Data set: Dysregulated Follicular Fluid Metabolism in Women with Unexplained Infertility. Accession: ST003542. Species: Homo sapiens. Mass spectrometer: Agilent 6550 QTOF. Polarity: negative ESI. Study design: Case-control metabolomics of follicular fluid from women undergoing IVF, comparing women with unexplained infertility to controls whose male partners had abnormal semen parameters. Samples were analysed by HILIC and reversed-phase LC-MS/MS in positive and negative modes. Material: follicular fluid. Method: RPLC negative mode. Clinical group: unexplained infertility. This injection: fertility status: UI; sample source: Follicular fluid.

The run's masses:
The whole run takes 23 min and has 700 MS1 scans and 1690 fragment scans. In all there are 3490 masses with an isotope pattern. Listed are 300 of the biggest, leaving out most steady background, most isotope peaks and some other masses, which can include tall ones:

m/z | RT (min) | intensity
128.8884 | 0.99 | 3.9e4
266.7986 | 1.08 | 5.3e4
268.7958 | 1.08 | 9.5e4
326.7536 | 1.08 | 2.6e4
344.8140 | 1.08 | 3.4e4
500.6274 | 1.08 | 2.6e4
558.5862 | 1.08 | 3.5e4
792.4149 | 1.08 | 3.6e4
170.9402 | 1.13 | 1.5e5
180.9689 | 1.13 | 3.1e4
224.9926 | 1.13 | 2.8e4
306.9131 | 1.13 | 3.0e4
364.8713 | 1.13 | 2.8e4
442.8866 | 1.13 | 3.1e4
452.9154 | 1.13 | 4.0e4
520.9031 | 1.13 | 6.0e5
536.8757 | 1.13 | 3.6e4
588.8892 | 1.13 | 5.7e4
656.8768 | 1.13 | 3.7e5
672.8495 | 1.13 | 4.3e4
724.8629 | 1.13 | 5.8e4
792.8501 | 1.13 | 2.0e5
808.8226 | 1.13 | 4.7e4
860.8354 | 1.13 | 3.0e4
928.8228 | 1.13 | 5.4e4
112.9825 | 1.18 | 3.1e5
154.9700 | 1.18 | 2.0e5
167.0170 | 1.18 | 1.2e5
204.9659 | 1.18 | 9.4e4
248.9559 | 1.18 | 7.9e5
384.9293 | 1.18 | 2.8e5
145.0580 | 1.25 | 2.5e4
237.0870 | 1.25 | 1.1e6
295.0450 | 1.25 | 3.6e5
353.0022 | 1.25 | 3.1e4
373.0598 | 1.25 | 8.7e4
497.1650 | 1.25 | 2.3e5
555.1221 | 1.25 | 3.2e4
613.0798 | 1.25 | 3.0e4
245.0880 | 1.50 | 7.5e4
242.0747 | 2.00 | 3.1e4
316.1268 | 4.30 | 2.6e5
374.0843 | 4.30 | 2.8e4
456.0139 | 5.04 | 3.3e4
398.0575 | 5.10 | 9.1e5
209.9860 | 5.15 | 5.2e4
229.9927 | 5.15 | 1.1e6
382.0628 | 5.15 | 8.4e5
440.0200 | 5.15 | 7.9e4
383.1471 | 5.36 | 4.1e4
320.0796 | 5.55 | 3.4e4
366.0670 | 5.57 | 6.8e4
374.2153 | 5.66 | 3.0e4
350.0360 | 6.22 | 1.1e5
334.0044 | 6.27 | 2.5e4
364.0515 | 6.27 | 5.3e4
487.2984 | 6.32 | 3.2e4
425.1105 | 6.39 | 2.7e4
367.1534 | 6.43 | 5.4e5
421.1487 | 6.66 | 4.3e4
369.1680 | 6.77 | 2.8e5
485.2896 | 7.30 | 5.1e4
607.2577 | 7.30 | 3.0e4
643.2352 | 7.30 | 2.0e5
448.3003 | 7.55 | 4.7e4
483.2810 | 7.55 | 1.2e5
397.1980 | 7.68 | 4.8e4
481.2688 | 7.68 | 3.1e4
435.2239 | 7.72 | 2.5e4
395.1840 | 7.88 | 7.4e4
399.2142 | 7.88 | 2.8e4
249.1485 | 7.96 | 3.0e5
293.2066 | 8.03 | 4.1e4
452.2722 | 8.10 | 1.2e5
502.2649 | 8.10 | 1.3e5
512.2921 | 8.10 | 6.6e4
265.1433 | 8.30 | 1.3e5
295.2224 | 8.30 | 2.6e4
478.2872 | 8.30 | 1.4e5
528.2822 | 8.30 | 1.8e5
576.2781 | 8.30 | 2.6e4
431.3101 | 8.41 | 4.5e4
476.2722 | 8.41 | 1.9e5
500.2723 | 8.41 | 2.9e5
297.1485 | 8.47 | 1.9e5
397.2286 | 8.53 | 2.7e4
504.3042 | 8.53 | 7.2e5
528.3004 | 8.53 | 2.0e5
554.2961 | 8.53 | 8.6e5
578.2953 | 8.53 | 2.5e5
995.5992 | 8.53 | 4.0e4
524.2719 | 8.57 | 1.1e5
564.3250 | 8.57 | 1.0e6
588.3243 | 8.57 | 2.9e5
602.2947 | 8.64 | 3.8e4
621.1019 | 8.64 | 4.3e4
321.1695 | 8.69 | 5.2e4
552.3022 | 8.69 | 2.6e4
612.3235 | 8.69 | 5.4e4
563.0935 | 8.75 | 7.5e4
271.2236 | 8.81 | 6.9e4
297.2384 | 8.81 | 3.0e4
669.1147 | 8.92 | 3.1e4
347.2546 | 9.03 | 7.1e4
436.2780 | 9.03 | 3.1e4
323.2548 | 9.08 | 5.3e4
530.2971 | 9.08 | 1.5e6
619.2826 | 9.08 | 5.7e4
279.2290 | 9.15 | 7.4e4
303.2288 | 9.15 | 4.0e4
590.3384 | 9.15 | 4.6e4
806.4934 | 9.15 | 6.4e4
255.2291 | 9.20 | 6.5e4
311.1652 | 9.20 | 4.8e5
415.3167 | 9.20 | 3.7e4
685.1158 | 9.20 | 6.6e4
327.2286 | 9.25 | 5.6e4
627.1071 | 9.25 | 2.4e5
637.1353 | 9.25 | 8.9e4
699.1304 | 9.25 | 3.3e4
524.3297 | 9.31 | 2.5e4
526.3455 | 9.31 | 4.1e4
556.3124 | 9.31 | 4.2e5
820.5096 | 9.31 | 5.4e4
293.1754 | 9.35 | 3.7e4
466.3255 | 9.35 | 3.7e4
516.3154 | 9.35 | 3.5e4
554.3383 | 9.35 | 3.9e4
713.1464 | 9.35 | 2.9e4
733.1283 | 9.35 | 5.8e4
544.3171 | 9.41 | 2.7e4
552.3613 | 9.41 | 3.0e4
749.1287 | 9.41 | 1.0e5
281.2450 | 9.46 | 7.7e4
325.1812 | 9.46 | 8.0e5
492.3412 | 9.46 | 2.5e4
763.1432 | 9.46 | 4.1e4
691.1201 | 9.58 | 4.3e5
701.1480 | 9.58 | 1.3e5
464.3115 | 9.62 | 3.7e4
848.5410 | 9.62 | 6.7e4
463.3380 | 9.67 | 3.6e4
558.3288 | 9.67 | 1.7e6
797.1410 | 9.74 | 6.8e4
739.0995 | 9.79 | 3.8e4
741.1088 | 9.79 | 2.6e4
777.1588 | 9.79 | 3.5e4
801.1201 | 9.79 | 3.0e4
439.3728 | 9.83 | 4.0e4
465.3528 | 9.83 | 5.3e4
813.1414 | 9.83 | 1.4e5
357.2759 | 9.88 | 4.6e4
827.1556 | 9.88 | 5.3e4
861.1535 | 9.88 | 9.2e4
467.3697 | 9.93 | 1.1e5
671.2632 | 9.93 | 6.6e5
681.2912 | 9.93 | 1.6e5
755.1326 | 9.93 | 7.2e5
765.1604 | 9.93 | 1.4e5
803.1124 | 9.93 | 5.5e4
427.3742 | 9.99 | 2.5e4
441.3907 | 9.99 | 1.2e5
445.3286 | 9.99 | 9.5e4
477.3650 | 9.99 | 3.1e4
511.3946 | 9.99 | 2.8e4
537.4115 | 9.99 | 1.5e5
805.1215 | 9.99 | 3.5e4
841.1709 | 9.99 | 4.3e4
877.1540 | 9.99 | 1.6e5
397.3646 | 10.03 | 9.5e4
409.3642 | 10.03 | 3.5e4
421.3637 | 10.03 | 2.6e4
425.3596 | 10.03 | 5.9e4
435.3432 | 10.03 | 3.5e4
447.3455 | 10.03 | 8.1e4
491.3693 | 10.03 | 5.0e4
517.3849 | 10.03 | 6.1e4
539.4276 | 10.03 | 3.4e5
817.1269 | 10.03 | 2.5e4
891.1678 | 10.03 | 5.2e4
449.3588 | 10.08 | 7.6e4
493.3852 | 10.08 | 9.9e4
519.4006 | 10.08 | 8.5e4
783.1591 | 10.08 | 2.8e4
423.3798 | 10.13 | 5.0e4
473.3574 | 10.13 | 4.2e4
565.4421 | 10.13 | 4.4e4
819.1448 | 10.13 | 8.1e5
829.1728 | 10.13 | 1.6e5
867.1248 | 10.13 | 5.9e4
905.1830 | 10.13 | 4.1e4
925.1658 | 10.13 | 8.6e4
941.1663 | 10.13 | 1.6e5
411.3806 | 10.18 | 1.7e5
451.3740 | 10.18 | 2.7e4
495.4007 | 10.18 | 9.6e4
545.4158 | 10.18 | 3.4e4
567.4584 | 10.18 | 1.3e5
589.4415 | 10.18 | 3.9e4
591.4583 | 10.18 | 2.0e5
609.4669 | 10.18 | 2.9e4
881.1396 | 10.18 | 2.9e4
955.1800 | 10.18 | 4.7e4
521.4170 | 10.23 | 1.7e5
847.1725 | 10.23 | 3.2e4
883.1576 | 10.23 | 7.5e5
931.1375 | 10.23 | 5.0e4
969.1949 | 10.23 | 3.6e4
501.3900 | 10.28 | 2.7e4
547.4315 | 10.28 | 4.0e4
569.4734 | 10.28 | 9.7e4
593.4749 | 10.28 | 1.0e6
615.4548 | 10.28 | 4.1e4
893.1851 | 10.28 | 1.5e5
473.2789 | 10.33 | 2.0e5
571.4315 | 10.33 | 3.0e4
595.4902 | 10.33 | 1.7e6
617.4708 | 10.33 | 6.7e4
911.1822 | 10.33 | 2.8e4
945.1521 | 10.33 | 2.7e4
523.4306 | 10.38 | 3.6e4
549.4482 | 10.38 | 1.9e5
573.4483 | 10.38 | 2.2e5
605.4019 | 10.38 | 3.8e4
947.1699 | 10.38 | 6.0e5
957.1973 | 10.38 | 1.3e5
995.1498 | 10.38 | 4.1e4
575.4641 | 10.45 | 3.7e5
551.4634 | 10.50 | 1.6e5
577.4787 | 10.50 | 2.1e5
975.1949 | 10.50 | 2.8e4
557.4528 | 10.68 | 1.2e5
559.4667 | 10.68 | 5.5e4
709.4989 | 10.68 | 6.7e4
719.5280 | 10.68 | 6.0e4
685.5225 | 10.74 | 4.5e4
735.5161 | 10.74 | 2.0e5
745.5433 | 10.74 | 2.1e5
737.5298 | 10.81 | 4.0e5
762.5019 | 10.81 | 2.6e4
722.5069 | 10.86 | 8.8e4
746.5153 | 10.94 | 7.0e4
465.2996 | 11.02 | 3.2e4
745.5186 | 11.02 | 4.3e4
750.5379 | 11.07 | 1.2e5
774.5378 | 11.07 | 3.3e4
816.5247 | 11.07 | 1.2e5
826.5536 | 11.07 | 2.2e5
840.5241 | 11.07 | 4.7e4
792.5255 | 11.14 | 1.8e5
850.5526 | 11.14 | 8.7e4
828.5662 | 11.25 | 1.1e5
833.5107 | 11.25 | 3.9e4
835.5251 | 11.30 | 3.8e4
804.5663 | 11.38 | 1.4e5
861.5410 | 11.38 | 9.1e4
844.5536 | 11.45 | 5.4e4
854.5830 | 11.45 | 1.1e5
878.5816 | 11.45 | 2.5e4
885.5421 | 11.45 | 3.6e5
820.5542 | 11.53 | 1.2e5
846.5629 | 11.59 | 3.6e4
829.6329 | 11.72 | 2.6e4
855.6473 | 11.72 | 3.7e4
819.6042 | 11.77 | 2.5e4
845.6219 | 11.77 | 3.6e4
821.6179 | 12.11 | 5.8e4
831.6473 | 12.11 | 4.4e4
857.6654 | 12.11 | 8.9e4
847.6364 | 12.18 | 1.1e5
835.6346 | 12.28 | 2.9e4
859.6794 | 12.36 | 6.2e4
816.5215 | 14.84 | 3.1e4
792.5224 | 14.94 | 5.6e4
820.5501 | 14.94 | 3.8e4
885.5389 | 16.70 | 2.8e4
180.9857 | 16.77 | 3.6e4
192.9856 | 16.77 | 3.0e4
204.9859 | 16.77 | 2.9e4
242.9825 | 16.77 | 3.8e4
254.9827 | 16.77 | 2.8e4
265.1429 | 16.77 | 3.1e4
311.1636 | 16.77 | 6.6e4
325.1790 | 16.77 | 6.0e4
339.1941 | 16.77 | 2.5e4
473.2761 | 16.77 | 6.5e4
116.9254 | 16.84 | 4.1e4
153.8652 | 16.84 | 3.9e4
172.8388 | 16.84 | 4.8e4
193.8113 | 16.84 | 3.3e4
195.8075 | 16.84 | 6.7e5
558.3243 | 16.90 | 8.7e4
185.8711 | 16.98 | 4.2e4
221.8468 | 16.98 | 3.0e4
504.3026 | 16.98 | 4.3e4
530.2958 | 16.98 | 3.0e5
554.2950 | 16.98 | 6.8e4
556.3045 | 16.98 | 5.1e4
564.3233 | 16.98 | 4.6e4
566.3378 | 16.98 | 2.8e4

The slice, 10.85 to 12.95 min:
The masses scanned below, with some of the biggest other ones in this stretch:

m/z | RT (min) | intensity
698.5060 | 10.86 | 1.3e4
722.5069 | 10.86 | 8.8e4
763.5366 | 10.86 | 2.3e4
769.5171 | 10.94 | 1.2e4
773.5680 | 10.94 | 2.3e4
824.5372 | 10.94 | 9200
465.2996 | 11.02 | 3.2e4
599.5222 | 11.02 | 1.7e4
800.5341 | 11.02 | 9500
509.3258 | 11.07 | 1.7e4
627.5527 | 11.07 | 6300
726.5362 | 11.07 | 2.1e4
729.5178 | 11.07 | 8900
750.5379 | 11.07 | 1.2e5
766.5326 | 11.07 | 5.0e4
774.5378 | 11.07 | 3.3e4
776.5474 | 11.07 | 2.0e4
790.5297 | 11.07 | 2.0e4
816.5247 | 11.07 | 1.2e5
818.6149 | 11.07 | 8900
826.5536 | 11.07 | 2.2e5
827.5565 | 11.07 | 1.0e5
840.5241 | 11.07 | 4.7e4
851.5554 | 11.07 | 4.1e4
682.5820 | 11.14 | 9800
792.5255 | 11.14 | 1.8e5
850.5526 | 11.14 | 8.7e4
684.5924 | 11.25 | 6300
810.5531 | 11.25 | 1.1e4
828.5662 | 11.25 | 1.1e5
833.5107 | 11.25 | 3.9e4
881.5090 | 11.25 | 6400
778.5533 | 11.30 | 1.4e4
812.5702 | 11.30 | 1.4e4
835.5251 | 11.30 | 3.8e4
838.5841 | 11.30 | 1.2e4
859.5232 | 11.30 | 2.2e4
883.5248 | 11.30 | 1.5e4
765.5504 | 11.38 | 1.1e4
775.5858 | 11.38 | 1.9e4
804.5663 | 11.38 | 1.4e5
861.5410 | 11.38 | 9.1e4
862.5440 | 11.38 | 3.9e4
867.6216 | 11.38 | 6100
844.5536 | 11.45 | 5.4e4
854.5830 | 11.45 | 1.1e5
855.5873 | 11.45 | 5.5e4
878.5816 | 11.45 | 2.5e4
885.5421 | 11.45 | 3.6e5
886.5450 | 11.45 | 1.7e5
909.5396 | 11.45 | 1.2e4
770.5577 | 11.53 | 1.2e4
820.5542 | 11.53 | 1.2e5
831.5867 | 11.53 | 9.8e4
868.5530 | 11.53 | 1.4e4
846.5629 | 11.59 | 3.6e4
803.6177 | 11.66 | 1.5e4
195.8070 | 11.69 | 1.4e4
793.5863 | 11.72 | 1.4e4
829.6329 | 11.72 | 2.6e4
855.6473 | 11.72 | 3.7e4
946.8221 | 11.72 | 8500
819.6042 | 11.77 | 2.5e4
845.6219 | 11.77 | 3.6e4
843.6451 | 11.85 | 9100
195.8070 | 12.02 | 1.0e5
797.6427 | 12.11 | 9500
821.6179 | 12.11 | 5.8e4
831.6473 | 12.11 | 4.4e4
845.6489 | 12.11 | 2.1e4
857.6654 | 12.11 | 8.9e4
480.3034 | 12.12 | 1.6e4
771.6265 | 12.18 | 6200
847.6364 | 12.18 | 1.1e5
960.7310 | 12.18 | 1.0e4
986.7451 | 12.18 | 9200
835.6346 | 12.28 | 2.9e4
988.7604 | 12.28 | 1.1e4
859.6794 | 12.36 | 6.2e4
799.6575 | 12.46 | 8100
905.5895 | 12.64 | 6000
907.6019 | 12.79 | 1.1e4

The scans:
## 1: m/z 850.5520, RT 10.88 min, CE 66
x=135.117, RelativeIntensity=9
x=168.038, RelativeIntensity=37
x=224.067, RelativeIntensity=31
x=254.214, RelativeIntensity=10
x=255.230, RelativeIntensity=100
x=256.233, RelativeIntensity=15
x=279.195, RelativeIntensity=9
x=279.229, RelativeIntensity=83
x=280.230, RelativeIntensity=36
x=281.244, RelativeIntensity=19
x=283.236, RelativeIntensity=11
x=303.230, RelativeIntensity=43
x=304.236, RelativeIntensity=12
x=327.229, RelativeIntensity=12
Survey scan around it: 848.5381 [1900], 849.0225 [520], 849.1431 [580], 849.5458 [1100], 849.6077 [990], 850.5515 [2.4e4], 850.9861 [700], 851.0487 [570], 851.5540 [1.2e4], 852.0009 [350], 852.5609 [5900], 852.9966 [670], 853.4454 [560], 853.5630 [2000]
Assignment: Probably PC 38:6, C46H80NO8P, as [M+HCOO]-. Estimated probability 0.74.
Peaks: 135.117 C10H15-; 224.067 C7H15NO5P-; 255.230 C16H31O2-; 279.195 C17H27O3-; 279.229 C18H31O2-; 303.230 C20H31O2-

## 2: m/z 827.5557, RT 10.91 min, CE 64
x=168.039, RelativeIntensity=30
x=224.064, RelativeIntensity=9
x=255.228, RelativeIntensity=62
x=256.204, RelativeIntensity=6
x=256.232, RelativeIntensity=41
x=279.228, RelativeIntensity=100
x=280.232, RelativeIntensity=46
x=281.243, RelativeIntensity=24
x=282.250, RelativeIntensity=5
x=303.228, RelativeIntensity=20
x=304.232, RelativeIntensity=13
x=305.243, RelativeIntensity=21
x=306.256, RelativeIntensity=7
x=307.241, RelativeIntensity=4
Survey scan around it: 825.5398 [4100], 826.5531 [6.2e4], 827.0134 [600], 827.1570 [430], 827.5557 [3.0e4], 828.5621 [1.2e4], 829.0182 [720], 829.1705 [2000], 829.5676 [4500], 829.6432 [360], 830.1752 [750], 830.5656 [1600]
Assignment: Ion formula C45H81NO10P-; adduct and structure open. What was isolated is the M+1 isotope of that ion.

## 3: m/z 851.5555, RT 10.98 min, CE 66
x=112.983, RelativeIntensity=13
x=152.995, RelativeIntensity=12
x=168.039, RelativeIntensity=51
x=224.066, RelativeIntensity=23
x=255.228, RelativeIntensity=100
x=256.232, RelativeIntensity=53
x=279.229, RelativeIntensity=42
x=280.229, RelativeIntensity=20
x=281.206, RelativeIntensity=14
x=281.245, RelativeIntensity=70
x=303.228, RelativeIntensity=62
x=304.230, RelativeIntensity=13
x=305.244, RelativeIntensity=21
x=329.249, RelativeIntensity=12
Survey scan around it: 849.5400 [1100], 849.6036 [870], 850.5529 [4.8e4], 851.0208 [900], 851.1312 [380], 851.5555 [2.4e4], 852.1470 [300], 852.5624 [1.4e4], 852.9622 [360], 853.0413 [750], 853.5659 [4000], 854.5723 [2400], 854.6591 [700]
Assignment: Best ion formula, uncertain: C47H81NO10P-. What was isolated is the M+1 isotope of that ion.

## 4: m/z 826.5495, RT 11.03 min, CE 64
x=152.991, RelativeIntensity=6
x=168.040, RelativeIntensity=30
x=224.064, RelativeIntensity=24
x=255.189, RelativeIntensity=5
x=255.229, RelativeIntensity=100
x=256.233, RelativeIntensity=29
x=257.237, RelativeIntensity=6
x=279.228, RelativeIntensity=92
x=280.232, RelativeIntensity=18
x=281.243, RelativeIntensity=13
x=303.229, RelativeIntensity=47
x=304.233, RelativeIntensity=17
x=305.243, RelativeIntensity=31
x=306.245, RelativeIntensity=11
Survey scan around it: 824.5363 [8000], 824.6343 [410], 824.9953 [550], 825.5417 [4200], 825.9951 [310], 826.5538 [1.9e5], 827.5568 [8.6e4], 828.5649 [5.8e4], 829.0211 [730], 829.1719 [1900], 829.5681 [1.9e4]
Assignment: Ion formula C45H81NO10P-; adduct and structure open.

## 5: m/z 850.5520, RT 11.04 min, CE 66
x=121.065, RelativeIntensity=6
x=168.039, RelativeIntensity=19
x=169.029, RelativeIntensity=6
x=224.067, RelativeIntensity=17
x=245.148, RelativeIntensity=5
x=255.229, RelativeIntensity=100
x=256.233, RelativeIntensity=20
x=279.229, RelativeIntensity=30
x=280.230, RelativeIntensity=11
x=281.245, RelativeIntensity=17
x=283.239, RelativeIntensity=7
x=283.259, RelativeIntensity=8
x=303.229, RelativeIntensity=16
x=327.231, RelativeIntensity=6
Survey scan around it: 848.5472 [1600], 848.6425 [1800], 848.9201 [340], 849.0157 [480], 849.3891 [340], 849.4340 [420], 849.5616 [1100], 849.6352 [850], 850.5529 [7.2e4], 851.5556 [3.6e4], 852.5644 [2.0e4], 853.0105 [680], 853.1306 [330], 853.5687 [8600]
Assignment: Probably PC 38:6, C46H80NO8P, as [M+HCOO]-. Estimated probability 0.74.
Peaks: 121.065 C8H9O-; 224.067 C7H15NO5P-; 255.229 C16H31O2-; 279.229 C18H31O2-; 283.239 C21H31-; 303.229 C20H31O2-; 327.231 C22H31O2-

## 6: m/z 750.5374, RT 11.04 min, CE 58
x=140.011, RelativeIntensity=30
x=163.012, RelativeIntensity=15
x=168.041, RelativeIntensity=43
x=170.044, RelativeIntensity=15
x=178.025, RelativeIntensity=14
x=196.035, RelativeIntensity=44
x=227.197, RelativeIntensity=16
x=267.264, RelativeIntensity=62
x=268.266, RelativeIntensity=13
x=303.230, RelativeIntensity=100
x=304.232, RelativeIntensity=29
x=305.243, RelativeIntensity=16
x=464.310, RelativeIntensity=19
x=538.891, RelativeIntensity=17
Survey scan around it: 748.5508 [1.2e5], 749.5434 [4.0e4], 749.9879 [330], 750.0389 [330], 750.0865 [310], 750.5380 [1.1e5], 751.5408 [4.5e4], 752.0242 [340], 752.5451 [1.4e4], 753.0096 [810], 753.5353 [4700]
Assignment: A weak lead: PE O-38:5, C43H78NO7P, [M-H]-.

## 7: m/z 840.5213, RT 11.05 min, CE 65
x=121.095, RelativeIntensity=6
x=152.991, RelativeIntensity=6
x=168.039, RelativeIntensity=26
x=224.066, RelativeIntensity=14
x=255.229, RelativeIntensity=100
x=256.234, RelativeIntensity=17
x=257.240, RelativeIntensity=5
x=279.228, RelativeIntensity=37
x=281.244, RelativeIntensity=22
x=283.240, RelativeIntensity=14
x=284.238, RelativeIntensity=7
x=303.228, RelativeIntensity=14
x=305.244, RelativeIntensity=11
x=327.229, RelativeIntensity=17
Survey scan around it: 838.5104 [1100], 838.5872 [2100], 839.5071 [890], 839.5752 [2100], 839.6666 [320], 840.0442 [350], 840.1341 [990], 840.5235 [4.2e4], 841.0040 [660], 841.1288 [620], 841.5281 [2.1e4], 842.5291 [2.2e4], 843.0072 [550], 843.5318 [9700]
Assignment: Comes out with scan 1, and together they fit one molecule, C46H80NO8P, as [M+HCOO]- there and [M+Cl]- here. Without that clue: Not annotated.

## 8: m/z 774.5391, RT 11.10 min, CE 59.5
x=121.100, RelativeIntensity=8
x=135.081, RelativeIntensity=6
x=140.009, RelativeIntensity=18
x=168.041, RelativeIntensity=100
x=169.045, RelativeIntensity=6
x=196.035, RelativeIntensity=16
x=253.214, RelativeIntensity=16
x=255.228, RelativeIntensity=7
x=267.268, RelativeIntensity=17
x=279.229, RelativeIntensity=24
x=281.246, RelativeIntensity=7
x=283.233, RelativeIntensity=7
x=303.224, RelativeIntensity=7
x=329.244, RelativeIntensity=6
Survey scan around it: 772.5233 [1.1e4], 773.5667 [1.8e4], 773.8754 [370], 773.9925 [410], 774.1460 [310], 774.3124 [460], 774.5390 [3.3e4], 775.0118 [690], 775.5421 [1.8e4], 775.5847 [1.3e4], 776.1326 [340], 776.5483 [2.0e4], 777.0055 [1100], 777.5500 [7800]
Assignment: A weak lead: PE O-40:7, C45H78NO7P, [M-H]-. This spectrum alone may not be enough to confirm it. Estimated probability 0.55.
Peaks: 135.081 C9H11O-; 196.035 C5H11NO5P-; 253.214 C16H29O2-; 267.268 C18H35O-; 281.246 C18H33O2-

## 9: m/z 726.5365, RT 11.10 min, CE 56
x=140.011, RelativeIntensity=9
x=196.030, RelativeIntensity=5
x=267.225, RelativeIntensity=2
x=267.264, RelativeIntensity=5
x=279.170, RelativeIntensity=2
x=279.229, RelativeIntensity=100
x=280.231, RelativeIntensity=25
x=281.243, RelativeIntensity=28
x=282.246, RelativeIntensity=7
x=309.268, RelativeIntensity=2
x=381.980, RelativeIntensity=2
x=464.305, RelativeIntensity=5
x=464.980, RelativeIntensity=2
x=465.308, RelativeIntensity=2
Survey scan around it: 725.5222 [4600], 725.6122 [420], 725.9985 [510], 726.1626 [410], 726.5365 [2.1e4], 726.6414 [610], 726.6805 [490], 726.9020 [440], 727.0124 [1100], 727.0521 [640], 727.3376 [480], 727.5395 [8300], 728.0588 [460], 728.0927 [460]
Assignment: Ion formula C41H77NO7P-; adduct and structure open. Much of the strong signal is not assigned to this ion.

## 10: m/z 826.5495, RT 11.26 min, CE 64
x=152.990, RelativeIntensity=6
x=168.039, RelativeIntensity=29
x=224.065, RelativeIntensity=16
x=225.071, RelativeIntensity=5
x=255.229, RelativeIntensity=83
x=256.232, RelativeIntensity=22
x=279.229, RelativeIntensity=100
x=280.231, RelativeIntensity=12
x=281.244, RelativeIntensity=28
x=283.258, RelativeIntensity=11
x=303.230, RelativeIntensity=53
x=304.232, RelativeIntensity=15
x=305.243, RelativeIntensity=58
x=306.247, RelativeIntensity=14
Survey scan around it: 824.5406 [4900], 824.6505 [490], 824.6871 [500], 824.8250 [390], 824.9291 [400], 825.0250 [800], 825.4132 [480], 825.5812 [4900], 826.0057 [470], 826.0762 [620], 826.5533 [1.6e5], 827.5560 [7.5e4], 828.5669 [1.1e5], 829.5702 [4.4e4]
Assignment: Ion C45H81NO10P-, likely [M+HCOO]- of C44H80NO8P; structure open.

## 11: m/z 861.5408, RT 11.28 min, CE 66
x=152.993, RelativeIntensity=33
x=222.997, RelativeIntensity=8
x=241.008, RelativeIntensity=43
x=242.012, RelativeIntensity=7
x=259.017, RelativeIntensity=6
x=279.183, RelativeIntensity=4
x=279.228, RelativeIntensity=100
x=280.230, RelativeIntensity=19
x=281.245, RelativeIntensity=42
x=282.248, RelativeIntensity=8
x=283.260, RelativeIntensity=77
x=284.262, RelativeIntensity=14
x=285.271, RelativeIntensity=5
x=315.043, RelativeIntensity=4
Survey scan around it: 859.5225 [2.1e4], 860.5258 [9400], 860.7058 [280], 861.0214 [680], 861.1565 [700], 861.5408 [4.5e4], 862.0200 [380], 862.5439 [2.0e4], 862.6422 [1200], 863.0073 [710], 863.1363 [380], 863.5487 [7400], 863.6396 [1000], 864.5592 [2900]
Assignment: Best ion formula, uncertain: C45H82O13P-. Much of the strong signal is not assigned to this ion.

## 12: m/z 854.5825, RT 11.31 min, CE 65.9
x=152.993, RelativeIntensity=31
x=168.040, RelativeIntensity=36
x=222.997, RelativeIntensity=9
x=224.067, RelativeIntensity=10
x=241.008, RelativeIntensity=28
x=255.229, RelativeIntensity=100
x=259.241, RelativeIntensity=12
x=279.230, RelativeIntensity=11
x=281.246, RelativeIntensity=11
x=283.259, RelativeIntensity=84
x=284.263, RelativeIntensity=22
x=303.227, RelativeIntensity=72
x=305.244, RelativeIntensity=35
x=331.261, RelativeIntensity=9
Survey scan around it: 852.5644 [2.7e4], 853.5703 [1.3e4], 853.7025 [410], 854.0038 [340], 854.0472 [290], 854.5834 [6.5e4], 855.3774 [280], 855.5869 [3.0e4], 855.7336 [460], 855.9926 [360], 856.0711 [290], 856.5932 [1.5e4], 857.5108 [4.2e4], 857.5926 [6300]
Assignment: A weak lead: PC 38:4, C46H84NO8P, [M+HCOO]-.

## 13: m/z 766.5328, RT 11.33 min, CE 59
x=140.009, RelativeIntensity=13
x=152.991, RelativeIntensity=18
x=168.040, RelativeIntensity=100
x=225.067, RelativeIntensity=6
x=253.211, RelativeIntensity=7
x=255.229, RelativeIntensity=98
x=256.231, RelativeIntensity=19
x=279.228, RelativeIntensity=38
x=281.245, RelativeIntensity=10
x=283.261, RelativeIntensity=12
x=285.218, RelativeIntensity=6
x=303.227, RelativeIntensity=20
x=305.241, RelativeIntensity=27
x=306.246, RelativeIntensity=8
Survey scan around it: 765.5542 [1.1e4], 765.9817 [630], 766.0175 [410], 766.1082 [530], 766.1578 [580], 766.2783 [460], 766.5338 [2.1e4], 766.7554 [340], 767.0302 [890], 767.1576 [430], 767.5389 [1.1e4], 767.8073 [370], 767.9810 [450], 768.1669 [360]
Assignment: Ion formula C43H77NO8P-; adduct and structure open.

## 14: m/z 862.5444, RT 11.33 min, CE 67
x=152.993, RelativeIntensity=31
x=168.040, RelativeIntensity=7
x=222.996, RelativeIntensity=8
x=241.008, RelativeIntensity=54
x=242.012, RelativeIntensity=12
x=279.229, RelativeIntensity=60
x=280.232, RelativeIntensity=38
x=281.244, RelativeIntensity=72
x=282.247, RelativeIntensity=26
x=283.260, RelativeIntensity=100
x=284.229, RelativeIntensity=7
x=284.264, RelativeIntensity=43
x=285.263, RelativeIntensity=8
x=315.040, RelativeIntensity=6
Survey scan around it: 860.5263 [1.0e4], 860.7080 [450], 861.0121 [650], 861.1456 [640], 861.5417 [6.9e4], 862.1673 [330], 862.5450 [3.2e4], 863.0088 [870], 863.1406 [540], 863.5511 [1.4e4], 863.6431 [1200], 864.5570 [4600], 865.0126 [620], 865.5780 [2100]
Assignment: Best ion formula, uncertain: C45H82O13P-. What was isolated is the M+1 isotope of that ion.

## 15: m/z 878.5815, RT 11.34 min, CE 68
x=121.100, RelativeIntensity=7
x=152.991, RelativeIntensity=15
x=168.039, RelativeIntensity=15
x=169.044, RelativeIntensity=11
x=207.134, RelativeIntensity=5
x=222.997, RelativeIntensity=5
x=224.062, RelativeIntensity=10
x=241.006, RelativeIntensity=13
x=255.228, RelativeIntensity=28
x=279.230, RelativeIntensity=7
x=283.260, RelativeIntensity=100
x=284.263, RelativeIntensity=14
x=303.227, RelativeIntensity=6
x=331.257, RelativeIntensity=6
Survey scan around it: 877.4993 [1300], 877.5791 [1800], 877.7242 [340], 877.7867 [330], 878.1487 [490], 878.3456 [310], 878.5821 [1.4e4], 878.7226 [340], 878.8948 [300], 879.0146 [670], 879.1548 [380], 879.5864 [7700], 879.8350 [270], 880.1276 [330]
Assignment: Best ion formula, uncertain: C47H86NNaO10P-. Another ion of the same compound would help confirm this. Much of the strong signal is not assigned to this ion.

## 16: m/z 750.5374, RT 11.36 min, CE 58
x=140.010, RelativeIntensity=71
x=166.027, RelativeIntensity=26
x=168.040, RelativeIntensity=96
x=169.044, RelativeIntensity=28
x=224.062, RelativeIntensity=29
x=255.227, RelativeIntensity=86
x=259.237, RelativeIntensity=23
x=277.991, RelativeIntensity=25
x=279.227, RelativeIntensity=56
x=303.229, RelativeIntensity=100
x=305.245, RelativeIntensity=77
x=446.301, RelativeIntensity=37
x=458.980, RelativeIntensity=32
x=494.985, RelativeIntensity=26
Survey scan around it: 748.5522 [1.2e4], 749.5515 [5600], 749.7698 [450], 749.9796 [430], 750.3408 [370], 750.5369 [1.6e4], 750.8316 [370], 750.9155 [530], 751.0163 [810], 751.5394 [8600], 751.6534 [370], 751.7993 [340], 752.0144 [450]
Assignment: A weak lead: PE O-38:5, C43H78NO7P, [M-H]-.

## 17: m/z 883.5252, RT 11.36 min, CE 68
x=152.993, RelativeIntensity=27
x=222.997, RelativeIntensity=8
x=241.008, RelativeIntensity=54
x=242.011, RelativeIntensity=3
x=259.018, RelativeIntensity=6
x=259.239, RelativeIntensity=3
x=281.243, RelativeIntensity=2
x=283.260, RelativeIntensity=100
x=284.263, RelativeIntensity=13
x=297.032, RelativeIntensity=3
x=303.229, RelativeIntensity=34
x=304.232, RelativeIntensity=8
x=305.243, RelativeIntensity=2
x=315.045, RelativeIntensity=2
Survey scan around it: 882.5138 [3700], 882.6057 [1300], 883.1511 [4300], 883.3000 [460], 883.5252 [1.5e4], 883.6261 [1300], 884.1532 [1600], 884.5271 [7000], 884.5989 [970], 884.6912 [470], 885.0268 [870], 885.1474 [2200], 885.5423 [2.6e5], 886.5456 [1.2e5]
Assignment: Best ion formula, uncertain: C45H81NaO13P-. Estimated probability 0.87. Likely class: Glycerophospholipids. Another ion of the same compound would help confirm this.
Peaks: 152.993 CH7NaO5P-; 222.997 C4H9NaO7P-; 241.008 C4H11NaO8P-; 303.229 C18H32NaO2-

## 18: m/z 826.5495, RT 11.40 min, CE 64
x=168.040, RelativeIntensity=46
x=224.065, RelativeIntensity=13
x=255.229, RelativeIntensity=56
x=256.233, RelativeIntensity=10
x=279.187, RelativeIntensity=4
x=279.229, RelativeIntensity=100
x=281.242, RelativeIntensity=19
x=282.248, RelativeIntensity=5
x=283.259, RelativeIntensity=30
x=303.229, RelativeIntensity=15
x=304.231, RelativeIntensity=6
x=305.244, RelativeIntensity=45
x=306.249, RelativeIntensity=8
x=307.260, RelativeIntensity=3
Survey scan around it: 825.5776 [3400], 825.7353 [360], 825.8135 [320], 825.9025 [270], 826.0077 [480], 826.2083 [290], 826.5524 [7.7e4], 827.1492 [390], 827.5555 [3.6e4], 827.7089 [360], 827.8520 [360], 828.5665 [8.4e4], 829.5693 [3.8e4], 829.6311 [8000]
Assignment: Ion formula C45H81NO10P-; adduct and structure open. Much of the strong signal is not assigned to this ion.

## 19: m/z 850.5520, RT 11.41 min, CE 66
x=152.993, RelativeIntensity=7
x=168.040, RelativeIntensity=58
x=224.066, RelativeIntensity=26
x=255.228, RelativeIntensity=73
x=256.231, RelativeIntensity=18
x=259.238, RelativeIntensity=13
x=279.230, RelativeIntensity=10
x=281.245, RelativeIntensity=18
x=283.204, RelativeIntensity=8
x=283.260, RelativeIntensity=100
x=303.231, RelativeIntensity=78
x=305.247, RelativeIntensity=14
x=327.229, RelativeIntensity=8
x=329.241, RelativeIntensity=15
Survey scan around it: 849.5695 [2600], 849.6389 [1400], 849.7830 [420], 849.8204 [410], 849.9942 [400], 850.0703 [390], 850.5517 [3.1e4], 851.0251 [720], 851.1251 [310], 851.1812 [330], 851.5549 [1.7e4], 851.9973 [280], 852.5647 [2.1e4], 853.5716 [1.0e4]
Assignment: Best ion formula, uncertain: C47H81NO10P-.

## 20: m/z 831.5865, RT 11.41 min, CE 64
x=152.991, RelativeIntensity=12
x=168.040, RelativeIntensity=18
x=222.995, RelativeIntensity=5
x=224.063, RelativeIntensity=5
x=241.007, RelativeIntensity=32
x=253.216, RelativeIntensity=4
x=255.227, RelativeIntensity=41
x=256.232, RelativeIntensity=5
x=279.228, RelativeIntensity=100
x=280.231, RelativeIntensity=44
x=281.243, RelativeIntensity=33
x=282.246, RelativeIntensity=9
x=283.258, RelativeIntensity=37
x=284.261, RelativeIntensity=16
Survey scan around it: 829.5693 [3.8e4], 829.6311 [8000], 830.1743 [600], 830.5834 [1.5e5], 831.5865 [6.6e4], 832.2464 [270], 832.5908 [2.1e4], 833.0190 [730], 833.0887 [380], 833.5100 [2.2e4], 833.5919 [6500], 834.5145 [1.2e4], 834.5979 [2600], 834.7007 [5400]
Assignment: Best ion formula, uncertain: C45H85NO10P-. What was isolated is the M+1 isotope of that ion.

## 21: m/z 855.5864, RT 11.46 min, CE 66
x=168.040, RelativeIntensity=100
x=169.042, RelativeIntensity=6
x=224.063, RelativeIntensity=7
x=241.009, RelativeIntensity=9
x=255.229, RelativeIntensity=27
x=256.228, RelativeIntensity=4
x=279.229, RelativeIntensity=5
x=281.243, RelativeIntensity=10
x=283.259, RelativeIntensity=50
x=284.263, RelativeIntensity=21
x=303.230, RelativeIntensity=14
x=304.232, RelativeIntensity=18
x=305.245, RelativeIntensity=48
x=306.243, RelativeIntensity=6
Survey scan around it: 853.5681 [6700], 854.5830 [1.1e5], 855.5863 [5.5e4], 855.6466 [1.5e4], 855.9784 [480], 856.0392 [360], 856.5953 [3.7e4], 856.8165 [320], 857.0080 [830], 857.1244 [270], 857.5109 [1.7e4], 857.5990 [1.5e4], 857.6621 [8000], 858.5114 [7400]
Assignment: Best ion formula, uncertain: C47H85NO10P-. What was isolated is the M+1 isotope of that ion.

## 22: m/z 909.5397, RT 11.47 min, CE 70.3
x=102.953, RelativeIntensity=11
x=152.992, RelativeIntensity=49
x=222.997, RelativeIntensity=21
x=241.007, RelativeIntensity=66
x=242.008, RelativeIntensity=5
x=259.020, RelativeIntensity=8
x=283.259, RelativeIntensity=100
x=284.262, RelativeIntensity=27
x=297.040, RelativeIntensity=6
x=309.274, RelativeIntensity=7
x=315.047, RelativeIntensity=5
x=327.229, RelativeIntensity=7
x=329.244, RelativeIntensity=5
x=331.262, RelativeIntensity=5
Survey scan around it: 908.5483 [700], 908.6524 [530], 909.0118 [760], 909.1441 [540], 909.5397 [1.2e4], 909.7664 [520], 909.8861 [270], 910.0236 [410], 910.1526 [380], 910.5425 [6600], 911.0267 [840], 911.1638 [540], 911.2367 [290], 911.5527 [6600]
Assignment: Ion formula C49H82O13P-; adduct and structure open. Much of the strong signal is not assigned to this ion.

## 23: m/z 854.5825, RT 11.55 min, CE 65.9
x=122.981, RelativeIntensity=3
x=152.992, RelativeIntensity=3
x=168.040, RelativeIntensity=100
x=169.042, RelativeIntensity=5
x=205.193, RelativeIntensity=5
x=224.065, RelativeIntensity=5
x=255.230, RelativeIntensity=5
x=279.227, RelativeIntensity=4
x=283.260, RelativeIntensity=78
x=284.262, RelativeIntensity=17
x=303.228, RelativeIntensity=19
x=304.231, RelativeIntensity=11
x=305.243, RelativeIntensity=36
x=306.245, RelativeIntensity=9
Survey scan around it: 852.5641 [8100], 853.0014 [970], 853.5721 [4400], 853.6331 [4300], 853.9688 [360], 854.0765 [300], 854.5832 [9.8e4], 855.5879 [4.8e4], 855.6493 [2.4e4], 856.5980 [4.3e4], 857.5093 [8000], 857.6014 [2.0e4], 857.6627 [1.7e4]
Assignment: Best ion formula, uncertain: C47H85NO10P-.

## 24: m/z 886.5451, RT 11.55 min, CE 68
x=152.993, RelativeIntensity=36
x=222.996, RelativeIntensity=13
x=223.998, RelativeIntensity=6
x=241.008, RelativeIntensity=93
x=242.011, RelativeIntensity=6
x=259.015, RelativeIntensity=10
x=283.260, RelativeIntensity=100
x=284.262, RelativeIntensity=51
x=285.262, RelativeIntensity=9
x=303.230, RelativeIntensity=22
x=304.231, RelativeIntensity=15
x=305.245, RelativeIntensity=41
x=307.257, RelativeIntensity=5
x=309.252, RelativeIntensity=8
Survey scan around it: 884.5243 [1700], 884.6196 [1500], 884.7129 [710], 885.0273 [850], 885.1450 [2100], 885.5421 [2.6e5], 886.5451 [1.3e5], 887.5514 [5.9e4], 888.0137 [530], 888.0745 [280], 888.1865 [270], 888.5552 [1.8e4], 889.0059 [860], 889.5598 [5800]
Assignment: Probably PI 38:4, C47H83O13P, as [M-H]-. What was isolated is the M+1 isotope of that ion. Estimated probability 0.86.

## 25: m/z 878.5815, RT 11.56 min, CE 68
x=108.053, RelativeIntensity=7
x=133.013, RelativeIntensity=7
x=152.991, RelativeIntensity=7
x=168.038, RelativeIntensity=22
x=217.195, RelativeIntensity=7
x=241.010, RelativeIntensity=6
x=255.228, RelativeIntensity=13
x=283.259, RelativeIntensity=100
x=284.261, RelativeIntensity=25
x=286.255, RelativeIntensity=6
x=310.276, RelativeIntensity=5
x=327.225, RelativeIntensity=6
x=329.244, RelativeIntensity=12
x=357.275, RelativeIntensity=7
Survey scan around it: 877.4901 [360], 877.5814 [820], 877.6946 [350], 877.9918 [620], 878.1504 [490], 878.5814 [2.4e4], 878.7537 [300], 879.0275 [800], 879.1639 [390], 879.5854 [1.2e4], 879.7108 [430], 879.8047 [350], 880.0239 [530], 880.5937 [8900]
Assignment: Best ion formula, uncertain: C47H86NNaO10P-. Another ion of the same compound would help confirm this. Much of the strong signal is not assigned to this ion.

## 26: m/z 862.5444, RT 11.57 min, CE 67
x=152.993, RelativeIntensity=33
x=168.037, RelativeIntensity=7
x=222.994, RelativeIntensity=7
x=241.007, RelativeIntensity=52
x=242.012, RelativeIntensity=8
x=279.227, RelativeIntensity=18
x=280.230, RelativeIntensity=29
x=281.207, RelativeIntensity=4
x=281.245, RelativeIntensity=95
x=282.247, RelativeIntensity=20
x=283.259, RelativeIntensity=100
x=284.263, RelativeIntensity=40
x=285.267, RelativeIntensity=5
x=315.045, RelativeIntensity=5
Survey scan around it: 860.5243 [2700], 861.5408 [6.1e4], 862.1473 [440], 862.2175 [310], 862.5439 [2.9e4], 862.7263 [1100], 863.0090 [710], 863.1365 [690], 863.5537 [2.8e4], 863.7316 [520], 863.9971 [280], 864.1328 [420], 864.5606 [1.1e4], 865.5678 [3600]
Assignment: Best ion formula, uncertain: C45H82O13P-. What was isolated is the M+1 isotope of that ion.

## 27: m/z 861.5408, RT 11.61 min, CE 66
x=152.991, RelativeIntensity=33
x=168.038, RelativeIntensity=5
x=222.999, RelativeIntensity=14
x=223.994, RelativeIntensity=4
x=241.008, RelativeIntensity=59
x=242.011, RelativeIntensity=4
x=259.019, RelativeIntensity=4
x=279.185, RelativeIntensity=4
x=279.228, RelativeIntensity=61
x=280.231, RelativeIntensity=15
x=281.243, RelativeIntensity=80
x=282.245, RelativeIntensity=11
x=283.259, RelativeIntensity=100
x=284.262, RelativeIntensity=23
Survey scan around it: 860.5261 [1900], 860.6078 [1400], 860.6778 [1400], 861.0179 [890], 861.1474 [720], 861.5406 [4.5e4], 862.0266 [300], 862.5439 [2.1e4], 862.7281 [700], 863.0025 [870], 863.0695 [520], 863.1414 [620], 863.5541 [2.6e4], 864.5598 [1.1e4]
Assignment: Best ion formula, uncertain: C45H82O13P-. Much of the strong signal is not assigned to this ion.

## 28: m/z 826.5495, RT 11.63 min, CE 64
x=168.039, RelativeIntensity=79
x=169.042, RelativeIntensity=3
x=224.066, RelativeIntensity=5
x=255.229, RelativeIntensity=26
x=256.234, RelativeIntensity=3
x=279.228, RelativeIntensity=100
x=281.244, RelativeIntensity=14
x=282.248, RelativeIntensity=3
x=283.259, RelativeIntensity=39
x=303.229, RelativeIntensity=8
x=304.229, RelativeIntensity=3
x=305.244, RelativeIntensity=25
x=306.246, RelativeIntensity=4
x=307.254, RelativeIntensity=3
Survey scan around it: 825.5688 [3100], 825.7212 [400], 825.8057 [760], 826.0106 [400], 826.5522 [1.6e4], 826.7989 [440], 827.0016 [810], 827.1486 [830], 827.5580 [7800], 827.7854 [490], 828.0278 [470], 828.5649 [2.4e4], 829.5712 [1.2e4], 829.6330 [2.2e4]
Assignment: Ion formula C45H81NO10P-; adduct and structure open. Much of the strong signal is not assigned to this ion.

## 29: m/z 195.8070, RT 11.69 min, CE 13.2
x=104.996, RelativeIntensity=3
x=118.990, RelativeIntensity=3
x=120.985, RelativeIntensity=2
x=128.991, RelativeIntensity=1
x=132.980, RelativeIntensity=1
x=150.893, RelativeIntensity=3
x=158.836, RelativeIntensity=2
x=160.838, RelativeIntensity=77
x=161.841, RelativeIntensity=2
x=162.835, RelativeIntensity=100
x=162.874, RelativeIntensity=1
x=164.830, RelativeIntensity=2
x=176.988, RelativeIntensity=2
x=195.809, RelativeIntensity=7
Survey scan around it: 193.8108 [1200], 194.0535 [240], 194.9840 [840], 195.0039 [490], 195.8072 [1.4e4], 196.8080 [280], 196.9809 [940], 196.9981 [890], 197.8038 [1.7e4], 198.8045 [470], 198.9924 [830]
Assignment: Likely inorganic or metal-containing ion. Estimated probability 0.80.

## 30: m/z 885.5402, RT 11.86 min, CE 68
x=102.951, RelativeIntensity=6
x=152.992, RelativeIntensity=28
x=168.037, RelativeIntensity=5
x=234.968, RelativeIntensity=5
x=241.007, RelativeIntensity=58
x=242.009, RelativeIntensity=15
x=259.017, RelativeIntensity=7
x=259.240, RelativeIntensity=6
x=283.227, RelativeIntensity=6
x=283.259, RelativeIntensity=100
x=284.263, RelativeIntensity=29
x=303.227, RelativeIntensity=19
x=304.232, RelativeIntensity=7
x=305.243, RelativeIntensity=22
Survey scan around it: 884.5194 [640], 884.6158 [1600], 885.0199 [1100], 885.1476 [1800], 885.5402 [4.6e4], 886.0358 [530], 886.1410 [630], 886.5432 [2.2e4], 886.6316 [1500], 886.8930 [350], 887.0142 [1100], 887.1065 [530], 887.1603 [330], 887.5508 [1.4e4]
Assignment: Ion formula C47H82O13P-; adduct and structure open.

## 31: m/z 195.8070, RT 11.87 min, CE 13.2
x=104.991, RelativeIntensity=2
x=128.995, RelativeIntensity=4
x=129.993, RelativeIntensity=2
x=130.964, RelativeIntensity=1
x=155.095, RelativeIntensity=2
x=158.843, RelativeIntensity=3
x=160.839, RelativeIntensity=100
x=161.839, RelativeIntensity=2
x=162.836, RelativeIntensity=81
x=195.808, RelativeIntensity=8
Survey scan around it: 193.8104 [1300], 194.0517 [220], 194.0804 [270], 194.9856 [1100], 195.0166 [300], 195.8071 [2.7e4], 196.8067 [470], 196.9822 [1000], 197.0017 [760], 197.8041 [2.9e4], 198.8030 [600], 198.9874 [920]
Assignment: Likely inorganic or metal-containing ion. Estimated probability 0.80.

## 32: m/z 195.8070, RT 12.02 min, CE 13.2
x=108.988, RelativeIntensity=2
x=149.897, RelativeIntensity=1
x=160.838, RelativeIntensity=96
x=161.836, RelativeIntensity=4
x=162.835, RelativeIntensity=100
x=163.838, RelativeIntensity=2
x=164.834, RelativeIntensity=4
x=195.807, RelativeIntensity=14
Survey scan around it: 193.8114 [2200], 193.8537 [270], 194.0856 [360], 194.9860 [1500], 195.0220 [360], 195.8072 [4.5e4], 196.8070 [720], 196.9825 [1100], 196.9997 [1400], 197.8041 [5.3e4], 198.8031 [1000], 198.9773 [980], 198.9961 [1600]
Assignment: Likely inorganic or metal-containing ion. Estimated probability 0.80.

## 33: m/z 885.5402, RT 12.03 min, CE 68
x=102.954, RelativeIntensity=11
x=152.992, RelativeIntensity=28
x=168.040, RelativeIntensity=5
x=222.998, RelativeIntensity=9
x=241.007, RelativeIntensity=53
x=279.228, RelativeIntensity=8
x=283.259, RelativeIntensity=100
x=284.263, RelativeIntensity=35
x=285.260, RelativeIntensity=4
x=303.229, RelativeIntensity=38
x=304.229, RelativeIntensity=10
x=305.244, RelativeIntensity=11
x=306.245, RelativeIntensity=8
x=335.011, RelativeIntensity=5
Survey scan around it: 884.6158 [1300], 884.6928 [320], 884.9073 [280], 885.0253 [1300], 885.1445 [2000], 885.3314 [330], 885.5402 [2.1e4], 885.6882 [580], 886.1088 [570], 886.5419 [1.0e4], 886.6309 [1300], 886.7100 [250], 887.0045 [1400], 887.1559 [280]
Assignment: Ion formula C47H82O13P-; adduct and structure open.

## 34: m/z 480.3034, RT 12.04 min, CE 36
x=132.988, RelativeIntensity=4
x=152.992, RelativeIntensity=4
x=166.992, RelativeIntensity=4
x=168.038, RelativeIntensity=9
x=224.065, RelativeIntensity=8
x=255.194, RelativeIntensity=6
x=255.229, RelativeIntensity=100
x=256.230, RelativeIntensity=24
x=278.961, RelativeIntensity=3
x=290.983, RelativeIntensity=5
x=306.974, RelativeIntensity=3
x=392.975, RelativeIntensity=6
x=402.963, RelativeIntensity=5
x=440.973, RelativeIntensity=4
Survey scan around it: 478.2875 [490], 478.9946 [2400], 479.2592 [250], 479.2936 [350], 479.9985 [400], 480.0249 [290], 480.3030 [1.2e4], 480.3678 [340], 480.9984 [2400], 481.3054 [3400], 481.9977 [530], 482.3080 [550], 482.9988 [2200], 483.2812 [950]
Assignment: Ion C25H42N3O6-, likely [M-H]- of C25H43N3O6; structure open. This scan alone may not settle the call. Estimated probability 0.70.
Possible structures for C25H43N3O6 [M-H]- (probability): P-Ara-C, CCCCCCCCCCCCCCCC(=O)OCC1OC(n2ccc(N)nc2=O)C(O)C1O 0.27; CCCCCCCCCCCCCCCC(=O)OC1C(O)C(CO)OC1n1ccc(N)nc1=O 0.05; CCCCCCCCCCCCCCCC(=O)OC1C(CO)OC(n2ccc(N)nc2=O)C1O 0.04; none of these 0.64
Peaks: 224.065 C9H10N3O4-; 255.194 C15H27O3-

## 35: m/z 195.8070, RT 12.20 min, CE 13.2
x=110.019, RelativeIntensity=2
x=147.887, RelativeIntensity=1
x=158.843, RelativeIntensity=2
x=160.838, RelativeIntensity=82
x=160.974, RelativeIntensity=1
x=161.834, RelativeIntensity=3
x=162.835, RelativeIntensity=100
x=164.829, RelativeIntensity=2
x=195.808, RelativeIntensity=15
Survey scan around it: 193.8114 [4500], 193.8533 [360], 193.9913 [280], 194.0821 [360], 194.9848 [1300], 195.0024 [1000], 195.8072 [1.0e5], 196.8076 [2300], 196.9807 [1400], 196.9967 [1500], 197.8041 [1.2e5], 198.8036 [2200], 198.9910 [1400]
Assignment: Likely inorganic or metal-containing ion. Estimated probability 0.80.

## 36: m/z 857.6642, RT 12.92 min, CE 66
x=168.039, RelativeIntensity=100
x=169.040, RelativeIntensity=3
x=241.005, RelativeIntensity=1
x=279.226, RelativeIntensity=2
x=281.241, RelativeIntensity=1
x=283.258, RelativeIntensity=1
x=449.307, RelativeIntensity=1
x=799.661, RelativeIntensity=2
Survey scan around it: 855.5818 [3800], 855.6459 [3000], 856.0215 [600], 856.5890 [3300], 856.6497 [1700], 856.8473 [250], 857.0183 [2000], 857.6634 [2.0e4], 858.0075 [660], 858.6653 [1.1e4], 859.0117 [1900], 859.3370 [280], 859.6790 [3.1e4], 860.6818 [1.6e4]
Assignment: Best ion formula, uncertain: C48H94N2O8P-.

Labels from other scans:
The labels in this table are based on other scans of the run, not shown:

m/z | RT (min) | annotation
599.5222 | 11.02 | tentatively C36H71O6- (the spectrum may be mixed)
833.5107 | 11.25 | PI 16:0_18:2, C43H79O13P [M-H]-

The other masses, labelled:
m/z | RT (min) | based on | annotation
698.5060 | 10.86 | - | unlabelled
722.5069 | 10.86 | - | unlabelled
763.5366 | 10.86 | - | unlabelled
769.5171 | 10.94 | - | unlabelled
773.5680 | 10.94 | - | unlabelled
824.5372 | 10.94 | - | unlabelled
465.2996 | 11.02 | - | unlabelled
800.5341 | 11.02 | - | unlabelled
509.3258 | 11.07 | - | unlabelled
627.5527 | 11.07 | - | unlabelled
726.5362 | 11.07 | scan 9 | probably C41H77NO7P- (the spectrum may be mixed)
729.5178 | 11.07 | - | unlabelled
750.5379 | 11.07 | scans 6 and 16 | tentatively PE O-38:5, C43H78NO7P [M-H]-
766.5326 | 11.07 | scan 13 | probably C43H77NO8P-
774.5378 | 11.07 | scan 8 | tentatively PE O-40:7, C45H78NO7P [M-H]-
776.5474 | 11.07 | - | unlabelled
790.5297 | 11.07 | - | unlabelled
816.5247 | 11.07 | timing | probably [M+Cl]- of the molecule that gives 826.5536 (C44H80NO8P)
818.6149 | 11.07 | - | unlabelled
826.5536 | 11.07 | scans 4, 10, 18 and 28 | probably C44H80NO8P [M+HCOO]-
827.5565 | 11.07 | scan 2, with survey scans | probably an isotope peak of 826.5536
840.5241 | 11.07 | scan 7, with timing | probably [M+Cl]- of the molecule that gives 850.5526 (likely PC 38:6)
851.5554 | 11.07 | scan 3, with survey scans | probably an isotope peak of 850.5526
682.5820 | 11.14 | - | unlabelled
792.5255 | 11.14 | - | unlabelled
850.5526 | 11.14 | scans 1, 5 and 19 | likely PC 38:6, C46H80NO8P [M+HCOO]-
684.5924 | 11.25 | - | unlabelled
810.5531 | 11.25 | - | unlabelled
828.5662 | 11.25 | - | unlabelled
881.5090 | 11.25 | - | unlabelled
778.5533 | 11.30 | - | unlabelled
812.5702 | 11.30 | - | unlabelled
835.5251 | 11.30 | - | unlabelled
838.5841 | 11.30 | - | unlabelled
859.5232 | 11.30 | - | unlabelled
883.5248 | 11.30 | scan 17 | tentatively C45H81NaO13P-
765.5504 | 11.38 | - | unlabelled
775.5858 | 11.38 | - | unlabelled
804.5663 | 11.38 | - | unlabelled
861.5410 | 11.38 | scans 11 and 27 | tentatively C45H82O13P- (the spectrum may be mixed)
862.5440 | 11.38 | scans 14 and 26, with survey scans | probably an isotope peak of 861.5410
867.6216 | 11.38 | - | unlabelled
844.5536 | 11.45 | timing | probably [M+Cl]- of the molecule that gives 854.5830 (tentatively PC 38:4)
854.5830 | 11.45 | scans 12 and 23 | tentatively PC 38:4, C46H84NO8P [M+HCOO]-
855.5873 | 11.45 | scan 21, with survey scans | probably an isotope peak of 854.5830
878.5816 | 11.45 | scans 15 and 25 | tentatively C47H86NNaO10P- (the spectrum may be mixed)
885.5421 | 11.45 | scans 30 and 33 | probably C47H82O13P-
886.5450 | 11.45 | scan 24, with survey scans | probably an isotope peak of 885.5421
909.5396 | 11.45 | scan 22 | probably C49H82O13P- (the spectrum may be mixed)
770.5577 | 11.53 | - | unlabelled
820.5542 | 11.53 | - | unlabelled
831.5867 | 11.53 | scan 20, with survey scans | probably an isotope peak of 830.5836
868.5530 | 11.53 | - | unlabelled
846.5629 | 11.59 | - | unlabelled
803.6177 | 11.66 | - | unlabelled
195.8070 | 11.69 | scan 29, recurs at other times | probably an inorganic or metal-containing ion (perhaps background, or a peak's tail)
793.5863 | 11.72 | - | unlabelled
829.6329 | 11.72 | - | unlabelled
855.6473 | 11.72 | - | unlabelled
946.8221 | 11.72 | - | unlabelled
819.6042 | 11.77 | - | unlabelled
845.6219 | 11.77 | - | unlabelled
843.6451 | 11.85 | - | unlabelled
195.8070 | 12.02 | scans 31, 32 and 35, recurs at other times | probably an inorganic or metal-containing ion (perhaps background, or a peak's tail)
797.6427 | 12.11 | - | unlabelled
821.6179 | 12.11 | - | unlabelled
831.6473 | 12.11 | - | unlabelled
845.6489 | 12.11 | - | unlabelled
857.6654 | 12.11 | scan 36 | tentatively C48H94N2O8P-
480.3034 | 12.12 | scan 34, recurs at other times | probably C25H43N3O6 [M-H]- (perhaps background, or a peak's tail)
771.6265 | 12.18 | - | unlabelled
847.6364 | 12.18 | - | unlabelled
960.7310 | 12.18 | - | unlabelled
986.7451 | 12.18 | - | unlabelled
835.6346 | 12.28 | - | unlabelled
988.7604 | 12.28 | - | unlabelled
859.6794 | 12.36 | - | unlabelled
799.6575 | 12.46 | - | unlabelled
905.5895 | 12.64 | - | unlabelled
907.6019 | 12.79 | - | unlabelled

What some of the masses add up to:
- At 11.07 min, 2 masses probably come from one molecule, C44H80NO8P: 826.5536 [M+HCOO]- and 816.5247 [M+Cl]-.
- At 11.14 min, 2 masses probably come from one molecule, likely PC 38:6 (C46H80NO8P): 850.5526 [M+HCOO]- and 840.5241 [M+Cl]-.
- At 11.45 min, 2 masses probably come from one molecule, tentatively PC 38:4 (C46H84NO8P): 854.5830 [M+HCOO]- and 844.5536 [M+Cl]-.